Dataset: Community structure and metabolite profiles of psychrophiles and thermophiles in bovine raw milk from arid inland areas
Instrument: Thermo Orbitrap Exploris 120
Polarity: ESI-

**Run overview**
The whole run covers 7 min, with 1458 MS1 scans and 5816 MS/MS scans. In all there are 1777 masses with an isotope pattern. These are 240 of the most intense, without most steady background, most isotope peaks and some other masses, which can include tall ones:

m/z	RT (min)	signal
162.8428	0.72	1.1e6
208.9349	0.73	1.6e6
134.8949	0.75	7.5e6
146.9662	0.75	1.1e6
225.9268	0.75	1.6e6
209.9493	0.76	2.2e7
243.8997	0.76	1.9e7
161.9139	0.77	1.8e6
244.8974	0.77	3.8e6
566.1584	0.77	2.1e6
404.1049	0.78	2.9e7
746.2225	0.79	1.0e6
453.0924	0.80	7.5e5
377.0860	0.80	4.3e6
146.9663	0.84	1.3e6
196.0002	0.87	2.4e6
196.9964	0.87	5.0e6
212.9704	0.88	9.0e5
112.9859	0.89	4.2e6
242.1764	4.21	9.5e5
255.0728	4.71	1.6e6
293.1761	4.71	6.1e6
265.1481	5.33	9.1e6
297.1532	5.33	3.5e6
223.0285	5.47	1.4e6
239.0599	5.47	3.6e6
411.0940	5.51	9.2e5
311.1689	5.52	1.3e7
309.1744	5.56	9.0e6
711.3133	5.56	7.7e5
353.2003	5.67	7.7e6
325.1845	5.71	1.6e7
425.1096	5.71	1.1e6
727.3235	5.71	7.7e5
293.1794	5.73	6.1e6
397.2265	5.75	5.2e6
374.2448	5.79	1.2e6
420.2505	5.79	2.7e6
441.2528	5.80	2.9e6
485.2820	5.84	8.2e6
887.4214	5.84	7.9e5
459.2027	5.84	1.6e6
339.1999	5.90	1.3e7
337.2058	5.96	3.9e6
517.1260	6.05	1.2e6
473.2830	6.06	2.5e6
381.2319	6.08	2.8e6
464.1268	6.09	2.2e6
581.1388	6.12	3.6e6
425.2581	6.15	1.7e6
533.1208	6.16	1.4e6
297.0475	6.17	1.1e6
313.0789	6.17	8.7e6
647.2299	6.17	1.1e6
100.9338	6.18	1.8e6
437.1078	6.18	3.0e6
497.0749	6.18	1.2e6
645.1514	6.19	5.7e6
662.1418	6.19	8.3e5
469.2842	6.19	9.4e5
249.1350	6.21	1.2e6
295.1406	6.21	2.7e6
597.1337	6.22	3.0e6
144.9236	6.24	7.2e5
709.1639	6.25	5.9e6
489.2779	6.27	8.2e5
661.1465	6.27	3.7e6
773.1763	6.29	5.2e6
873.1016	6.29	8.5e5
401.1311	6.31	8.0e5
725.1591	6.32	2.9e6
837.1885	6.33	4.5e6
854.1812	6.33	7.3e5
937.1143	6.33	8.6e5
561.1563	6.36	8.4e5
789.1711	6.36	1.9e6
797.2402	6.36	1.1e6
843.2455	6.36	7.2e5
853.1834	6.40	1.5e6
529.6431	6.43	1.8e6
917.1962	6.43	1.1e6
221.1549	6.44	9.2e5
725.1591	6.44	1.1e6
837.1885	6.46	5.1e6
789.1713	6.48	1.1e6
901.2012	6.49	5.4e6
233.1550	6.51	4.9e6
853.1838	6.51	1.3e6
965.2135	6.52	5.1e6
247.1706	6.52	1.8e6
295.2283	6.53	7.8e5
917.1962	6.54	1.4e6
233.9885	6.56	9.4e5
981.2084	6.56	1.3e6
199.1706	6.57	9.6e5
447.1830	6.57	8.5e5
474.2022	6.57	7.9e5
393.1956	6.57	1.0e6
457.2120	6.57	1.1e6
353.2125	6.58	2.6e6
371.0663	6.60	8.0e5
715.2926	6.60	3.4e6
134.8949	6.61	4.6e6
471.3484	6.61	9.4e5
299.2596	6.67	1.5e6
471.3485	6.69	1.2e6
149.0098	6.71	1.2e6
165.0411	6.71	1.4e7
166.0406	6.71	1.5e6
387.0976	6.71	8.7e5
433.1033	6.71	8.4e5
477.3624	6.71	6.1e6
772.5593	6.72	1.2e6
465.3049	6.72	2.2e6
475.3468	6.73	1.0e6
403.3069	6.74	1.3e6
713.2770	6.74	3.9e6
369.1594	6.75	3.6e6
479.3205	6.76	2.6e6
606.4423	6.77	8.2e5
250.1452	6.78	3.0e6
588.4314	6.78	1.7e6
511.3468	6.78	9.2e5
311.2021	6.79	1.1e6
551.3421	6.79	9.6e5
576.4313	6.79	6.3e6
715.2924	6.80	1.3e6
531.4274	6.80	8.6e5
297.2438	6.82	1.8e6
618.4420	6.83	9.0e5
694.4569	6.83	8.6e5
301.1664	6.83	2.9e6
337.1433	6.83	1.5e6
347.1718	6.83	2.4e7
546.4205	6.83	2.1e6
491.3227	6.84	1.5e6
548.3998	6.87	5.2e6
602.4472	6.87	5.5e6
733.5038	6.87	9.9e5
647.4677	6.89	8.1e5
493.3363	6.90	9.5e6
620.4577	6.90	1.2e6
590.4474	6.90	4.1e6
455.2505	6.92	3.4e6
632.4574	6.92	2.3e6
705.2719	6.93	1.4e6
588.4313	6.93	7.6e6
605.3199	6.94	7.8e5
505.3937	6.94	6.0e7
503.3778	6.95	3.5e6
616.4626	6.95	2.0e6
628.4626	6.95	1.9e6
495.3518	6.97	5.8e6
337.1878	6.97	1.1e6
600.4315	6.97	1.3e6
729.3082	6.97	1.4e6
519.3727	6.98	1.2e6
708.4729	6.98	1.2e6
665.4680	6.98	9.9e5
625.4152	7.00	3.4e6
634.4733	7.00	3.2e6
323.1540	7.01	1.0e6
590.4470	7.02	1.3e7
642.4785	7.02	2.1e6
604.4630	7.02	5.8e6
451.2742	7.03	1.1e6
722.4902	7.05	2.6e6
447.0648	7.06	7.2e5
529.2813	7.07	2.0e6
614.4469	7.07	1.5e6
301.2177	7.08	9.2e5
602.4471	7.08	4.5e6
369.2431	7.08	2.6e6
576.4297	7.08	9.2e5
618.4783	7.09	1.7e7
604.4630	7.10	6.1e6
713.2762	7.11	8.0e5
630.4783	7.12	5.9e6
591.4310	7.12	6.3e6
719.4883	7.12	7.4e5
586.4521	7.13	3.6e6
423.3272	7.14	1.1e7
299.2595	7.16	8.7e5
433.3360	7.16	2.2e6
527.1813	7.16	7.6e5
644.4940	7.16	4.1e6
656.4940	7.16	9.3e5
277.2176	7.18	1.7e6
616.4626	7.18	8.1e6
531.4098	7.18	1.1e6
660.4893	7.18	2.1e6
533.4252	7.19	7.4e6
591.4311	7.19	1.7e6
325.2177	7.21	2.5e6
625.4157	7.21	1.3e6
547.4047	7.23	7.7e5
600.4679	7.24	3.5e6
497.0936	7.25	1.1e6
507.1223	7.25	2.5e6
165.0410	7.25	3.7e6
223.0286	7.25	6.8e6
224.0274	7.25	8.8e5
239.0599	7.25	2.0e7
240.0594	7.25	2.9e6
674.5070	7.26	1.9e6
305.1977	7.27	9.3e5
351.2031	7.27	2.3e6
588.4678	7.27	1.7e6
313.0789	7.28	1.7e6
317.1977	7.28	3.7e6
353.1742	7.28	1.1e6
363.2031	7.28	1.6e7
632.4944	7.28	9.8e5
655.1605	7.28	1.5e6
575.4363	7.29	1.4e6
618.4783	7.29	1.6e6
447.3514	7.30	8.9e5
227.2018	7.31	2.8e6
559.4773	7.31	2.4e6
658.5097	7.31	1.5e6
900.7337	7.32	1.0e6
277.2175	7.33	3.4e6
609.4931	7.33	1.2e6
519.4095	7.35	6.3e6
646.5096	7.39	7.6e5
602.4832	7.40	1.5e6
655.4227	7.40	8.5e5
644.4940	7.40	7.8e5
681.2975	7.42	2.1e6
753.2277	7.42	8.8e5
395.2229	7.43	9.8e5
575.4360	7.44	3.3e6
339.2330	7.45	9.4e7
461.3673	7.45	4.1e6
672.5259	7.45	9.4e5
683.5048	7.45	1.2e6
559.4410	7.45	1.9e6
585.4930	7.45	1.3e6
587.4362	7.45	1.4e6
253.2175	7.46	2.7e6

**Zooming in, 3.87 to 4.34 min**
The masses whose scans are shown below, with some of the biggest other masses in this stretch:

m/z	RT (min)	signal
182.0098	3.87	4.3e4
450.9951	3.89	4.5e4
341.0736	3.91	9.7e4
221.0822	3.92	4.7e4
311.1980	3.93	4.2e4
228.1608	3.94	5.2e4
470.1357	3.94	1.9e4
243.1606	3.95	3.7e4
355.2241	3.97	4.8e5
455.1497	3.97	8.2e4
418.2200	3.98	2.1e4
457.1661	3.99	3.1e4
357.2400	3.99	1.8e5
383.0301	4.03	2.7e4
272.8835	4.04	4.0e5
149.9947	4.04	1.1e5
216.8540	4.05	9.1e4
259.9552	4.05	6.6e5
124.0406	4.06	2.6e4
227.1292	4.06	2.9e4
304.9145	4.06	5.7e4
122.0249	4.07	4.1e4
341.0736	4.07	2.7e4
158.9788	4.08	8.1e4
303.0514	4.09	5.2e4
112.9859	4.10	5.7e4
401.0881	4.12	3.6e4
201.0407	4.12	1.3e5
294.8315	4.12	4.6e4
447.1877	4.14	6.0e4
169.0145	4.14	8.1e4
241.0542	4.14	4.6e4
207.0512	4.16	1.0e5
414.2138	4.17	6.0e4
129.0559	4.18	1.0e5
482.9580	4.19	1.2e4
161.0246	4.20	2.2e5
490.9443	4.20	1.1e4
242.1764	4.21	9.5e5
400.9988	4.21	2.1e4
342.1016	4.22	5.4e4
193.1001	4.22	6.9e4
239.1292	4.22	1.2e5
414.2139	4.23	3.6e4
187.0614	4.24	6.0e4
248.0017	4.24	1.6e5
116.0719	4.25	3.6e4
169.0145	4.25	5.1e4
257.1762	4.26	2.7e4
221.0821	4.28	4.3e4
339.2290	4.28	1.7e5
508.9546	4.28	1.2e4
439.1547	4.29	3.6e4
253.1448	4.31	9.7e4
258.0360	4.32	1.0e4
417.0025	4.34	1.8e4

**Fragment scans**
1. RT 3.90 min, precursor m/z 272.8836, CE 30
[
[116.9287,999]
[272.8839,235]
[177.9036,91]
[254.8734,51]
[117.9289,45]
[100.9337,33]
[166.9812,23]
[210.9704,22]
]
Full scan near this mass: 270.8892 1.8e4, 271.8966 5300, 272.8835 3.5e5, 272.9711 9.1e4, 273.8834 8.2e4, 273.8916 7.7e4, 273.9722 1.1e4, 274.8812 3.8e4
Reads as inorganic or metal-containing ion.

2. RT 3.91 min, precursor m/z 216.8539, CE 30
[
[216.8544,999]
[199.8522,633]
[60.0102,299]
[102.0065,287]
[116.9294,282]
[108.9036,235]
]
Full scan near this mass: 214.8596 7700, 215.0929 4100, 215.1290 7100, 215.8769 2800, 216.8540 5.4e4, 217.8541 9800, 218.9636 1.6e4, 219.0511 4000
Reads as inorganic or metal-containing ion.

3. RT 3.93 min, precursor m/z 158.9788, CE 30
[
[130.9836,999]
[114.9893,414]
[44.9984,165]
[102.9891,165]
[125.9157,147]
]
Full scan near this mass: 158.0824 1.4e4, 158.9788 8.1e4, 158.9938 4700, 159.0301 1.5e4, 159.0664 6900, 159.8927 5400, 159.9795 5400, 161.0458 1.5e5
Likely magnesium adduct ion: MgC3H3O6-.

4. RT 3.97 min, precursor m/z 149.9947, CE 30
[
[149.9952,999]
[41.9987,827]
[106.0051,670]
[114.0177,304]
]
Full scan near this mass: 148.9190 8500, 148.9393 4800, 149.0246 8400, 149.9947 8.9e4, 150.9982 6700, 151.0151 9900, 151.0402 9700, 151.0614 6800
Ion formula probably C5N3O3-.

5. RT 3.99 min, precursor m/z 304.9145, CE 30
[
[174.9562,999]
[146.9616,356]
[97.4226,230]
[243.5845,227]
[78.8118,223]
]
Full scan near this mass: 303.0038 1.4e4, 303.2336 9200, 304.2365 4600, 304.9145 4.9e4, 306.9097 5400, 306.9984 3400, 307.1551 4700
Reads as inorganic or metal-containing ion. This scan alone may not settle the call.

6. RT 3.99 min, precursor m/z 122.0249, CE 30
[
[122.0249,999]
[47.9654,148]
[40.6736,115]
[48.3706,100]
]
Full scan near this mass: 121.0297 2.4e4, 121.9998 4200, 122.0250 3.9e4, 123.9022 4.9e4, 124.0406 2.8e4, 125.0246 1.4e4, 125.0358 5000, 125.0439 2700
Ion formula probably C6H4NO2-. Another ion of the same compound would help confirm this.

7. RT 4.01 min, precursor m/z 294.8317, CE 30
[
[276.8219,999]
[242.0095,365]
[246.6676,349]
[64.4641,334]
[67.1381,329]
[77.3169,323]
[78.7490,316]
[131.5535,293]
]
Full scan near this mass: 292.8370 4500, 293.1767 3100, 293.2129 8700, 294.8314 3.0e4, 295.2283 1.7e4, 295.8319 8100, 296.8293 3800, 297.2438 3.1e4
Reads as inorganic or metal-containing ion. This scan alone may not settle the call.

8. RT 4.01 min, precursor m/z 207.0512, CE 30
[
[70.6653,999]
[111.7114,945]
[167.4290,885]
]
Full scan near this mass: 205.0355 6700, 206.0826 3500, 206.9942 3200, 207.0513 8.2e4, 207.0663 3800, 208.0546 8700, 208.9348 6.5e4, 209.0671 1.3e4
Composition C7H11O7-; not identified further. This scan alone may not settle the call. Some main peaks are unassigned, so the spectrum may be mixed.

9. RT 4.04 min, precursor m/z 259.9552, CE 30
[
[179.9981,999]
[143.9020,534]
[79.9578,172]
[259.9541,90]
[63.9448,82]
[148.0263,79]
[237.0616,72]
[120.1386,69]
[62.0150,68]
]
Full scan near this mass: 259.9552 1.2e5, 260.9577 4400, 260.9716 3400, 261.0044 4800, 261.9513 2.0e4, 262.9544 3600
Reads as inorganic or metal-containing ion.

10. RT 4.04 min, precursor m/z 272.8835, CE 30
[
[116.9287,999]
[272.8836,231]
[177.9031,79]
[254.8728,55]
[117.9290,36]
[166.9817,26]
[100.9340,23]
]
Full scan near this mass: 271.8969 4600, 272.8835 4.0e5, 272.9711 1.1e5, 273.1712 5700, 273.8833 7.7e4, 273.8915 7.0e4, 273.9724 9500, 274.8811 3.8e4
Reads as inorganic or metal-containing ion.

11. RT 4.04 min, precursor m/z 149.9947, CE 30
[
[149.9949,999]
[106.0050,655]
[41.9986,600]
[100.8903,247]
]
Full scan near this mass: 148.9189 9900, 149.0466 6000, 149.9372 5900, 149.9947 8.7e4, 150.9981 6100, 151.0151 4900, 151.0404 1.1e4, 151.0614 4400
Ion formula probably C5N3O3-.

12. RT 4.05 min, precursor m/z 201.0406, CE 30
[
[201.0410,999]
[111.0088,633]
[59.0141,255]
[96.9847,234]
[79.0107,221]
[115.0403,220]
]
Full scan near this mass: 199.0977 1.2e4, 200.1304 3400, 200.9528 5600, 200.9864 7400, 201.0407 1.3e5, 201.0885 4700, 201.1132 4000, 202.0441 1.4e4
Likely formula C8H10O6 ([M-H]-, ion C8H9O6-).
Possible structures for C8H10O6 [M-H]- (probability): CCOC(=O)C(=O)CC(=O)CC(=O)O (in silico): 10%; CC(=O)OC1C=COC(C(=O)O)C1O: 9%; [5-(2-hydroxyethyl)-2-oxo-1,3-dioxol-4-yl]methyl acetate, CC(=O)OCc1oc(=O)oc1CCO: 8%; 2-(1-acetyloxypropan-2-ylidene)propanedioic acid, CC(=O)OCC(C)=C(C(=O)O)C(=O)O: 5%; something else: 68%
Assigned peaks: 59.0141 C2H3O2-; 111.0088 C5H3O3-; 115.0403 C5H7O3-; 201.0410 C8H9O6- (precursor)

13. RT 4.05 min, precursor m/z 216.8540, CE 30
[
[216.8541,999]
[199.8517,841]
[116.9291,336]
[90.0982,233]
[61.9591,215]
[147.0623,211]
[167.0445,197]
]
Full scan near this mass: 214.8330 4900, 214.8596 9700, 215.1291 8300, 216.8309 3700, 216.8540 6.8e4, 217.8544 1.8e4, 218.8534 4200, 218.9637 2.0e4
Reads as inorganic or metal-containing ion.

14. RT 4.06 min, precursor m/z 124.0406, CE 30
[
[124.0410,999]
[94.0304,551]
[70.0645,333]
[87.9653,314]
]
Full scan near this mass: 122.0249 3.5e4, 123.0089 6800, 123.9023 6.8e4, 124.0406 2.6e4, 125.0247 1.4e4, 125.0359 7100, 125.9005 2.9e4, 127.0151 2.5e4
Likely formula C6H7NO2 ([M-H]-, ion C6H6NO2-). The spectrum may be mixed.

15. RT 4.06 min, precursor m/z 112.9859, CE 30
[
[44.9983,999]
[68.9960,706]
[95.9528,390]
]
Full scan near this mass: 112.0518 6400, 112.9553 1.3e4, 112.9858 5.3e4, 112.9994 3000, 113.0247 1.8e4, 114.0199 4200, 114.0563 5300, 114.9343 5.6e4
Composition C2F3O2-; not identified further. Some main peaks are unassigned, so the spectrum may be mixed.

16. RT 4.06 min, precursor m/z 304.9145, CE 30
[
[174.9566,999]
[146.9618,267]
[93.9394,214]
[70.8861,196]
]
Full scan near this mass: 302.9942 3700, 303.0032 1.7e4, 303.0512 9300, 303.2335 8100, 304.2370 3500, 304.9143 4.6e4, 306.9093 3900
Reads as inorganic or metal-containing ion.

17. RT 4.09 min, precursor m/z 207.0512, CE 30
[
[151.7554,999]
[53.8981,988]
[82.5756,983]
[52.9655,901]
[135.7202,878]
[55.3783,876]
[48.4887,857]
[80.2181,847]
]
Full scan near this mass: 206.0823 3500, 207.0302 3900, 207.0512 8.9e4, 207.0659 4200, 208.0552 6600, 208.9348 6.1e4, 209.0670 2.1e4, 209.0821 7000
Composition C7H11O7-; not identified further. This scan alone may not settle the call. Some main peaks are unassigned, so the spectrum may be mixed.

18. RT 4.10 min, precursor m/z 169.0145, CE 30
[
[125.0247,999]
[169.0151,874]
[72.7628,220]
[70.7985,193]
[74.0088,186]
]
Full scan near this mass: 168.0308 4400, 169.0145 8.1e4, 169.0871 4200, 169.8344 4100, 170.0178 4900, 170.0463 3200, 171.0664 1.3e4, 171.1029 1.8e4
Composition C7H5O5-; not identified further. This scan alone may not settle the call.
Assigned peaks: 125.0247 C6H5O3-; 169.0151 C7H5O5- (precursor)

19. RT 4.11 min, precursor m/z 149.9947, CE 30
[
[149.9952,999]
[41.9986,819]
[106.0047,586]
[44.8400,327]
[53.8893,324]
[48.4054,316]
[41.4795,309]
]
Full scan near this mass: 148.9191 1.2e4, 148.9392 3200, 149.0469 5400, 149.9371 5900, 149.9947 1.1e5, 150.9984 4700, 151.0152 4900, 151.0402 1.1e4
Likely formula C5HN3O3 ([M-H]-, ion C5N3O3-).

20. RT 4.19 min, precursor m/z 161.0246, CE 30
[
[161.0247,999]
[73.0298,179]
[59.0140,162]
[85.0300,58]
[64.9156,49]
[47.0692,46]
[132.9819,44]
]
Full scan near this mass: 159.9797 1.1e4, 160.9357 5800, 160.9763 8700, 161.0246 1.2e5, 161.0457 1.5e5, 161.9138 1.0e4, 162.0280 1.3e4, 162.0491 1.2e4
Composition C9H5O3-; not identified further. The spectrum may be mixed.

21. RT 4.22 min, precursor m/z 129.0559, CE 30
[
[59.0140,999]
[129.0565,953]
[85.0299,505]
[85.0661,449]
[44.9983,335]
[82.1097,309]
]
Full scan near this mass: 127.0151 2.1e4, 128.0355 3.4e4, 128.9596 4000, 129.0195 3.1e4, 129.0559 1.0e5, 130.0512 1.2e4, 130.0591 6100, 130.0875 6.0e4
Likely formula C6H10O3 ([M-H]-, ion C6H9O3-).
Possible structures for C6H10O3 [M-H]- (probability): 3-(2-hydroxyethoxy)but-3-en-2-one, C=C(OCCO)C(C)=O: 10%; 5-hydroxy-4,5-dimethyloxolan-2-one, CC1CC(=O)OC1(C)O: 7%; (Hydroxyethyl)methacrylate, C=C(C)C(=O)OCCO: 5%; 2-(2,3-dimethyloxiran-2-yl)acetic acid, CC1OC1(C)CC(=O)O (in silico): 4%; something else: 74%
Assigned peaks: 44.9983 CHO2-; 59.0140 C2H3O2-; 85.0299 C4H5O2-; 85.0661 C5H9O-; 129.0565 C6H9O3- (precursor)

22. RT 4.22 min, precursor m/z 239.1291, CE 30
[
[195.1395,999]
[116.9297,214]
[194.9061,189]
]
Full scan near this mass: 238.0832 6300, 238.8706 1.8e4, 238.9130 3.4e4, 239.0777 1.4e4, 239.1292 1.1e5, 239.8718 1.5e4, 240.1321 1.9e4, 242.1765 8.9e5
Likely formula C13H20O4 ([M-H]-, ion C13H19O4-).
Assigned peaks: 195.1395 C12H19O2-

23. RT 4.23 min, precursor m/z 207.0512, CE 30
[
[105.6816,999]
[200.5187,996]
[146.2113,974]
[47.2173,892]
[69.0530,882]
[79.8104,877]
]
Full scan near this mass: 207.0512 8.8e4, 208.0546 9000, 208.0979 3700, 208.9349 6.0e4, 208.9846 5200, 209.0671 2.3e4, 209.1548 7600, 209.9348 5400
Composition C7H11O7-; not identified further. This scan alone may not settle the call. Some main peaks are unassigned, so the spectrum may be mixed.

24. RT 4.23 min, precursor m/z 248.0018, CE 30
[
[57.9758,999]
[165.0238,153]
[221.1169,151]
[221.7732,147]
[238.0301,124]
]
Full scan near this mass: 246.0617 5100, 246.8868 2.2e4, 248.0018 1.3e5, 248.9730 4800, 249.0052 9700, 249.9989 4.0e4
Best structure, with high confidence: Clothianidin, CN=C(NCc1cnc(Cl)s1)N[N+](=O)[O-] (C6H8ClN5O2S, [M-H]-). Class: Azoles.
Possible structures for C6H8ClN5O2S [M-H]- (probability): Clothianidin, CN=C(NCc1cnc(Cl)s1)N[N+](=O)[O-]: 100%; something else: 0%
Assigned peaks: 57.9758 CNS-; 165.0238 C6H5N4S-

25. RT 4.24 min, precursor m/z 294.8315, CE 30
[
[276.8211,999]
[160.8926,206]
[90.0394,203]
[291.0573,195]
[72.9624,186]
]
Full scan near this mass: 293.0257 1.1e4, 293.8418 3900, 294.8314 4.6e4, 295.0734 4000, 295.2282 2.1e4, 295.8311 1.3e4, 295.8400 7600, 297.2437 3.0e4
Reads as inorganic or metal-containing ion.

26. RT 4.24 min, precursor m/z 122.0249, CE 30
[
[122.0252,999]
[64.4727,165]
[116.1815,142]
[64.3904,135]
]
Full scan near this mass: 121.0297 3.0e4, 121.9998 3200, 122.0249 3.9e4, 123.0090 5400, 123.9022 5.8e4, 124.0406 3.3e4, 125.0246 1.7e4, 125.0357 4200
Composition C6H4NO2-; not identified further. This scan alone may not settle the call.

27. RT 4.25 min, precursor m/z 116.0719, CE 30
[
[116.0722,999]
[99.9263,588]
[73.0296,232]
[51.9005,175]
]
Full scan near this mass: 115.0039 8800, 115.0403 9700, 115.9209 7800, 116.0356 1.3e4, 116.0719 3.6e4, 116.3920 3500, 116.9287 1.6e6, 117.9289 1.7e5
Likely formula C5H11NO2 ([M-H]-, ion C5H10NO2-).

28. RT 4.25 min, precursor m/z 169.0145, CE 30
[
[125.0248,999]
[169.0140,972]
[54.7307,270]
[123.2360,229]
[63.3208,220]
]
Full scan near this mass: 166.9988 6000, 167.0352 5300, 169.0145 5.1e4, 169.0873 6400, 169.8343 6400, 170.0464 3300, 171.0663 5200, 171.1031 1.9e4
Likely formula C7H6O5 ([M-H]-, ion C7H5O5-). This scan alone may not settle the call.
Assigned peaks: 125.0248 C6H5O3-; 169.0140 C7H5O5- (precursor)

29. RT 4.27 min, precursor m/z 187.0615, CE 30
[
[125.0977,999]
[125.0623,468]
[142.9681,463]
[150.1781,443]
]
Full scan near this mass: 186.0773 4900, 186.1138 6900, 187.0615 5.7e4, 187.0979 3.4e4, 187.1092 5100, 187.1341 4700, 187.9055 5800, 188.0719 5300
Ion formula probably C8H11O5-. Some main peaks are unassigned, so the spectrum may be mixed.

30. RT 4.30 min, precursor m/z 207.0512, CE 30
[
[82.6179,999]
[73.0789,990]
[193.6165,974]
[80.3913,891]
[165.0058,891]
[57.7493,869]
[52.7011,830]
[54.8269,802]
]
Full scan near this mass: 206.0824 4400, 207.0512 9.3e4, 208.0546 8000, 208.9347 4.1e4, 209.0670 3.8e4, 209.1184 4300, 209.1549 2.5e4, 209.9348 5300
Composition C7H11O7-; not identified further. This scan alone may not settle the call. Some main peaks are unassigned, so the spectrum may be mixed.

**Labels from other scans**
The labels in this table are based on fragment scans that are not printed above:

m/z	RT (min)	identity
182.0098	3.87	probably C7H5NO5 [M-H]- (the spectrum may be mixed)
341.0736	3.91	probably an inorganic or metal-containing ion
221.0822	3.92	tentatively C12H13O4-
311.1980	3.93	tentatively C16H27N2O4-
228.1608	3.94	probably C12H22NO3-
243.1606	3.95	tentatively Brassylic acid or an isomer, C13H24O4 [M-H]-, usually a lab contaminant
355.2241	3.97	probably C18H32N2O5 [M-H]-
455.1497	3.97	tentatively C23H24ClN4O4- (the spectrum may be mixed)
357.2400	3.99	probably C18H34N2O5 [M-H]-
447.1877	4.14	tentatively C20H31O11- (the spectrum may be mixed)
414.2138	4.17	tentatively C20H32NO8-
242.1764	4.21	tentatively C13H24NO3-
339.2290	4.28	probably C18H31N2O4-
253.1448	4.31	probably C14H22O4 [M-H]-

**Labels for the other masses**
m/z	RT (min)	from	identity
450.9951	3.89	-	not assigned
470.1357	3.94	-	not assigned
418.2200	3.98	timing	probably [M+NO3]- of the molecule that gives 355.2241 (C18H32N2O5)
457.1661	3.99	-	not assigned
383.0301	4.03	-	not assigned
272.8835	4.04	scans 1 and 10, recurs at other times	probably an inorganic or metal-containing ion (perhaps background, or a peak's tail)
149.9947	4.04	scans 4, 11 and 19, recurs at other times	probably C5HN3O3 [M-H]- (perhaps background, or a peak's tail)
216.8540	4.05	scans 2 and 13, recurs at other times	probably an inorganic or metal-containing ion (perhaps background, or a peak's tail)
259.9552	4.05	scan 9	probably an inorganic or metal-containing ion
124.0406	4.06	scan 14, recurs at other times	probably C6H7NO2 [M-H]- (the spectrum may be mixed) (perhaps background, or a peak's tail)
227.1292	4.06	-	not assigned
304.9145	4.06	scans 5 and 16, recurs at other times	probably an inorganic or metal-containing ion (perhaps background, or a peak's tail)
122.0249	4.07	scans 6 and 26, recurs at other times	tentatively C6H4NO2- (perhaps background, or a peak's tail)
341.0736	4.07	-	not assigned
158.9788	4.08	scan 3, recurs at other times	probably a magnesium adduct ion (perhaps background, or a peak's tail)
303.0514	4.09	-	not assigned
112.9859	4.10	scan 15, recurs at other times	probably C2F3O2- (the spectrum may be mixed) (perhaps background, or a peak's tail)
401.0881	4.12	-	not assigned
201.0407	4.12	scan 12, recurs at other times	probably C8H10O6 [M-H]- (perhaps background, or a peak's tail)
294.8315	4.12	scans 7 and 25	probably an inorganic or metal-containing ion
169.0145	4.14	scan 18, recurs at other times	probably C7H5O5- (perhaps background, or a peak's tail)
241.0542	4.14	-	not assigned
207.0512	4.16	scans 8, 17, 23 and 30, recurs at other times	probably C7H11O7- (the spectrum may be mixed) (perhaps background, or a peak's tail)
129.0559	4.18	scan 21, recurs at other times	probably C6H10O3 [M-H]- (perhaps background, or a peak's tail)
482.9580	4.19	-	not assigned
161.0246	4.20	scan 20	probably C9H5O3- (the spectrum may be mixed)
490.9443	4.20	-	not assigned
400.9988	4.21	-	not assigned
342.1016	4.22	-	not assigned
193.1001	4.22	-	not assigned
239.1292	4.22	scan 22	probably C13H20O4 [M-H]-
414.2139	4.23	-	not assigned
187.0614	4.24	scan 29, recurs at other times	tentatively C8H11O5- (the spectrum may be mixed) (perhaps background, or a peak's tail)
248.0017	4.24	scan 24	Clothianidin, C6H8ClN5O2S [M-H]-
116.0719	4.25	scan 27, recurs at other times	probably C5H11NO2 [M-H]- (perhaps background, or a peak's tail)
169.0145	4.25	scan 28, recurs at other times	probably C7H6O5 [M-H]- (perhaps background, or a peak's tail)
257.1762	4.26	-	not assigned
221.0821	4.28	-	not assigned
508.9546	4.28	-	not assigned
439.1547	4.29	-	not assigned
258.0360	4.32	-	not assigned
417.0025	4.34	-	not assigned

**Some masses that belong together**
- At 3.97 min, 2 masses probably come from one molecule, C18H32N2O5: 355.2241 [M-H]- and 418.2200 [M+NO3]-.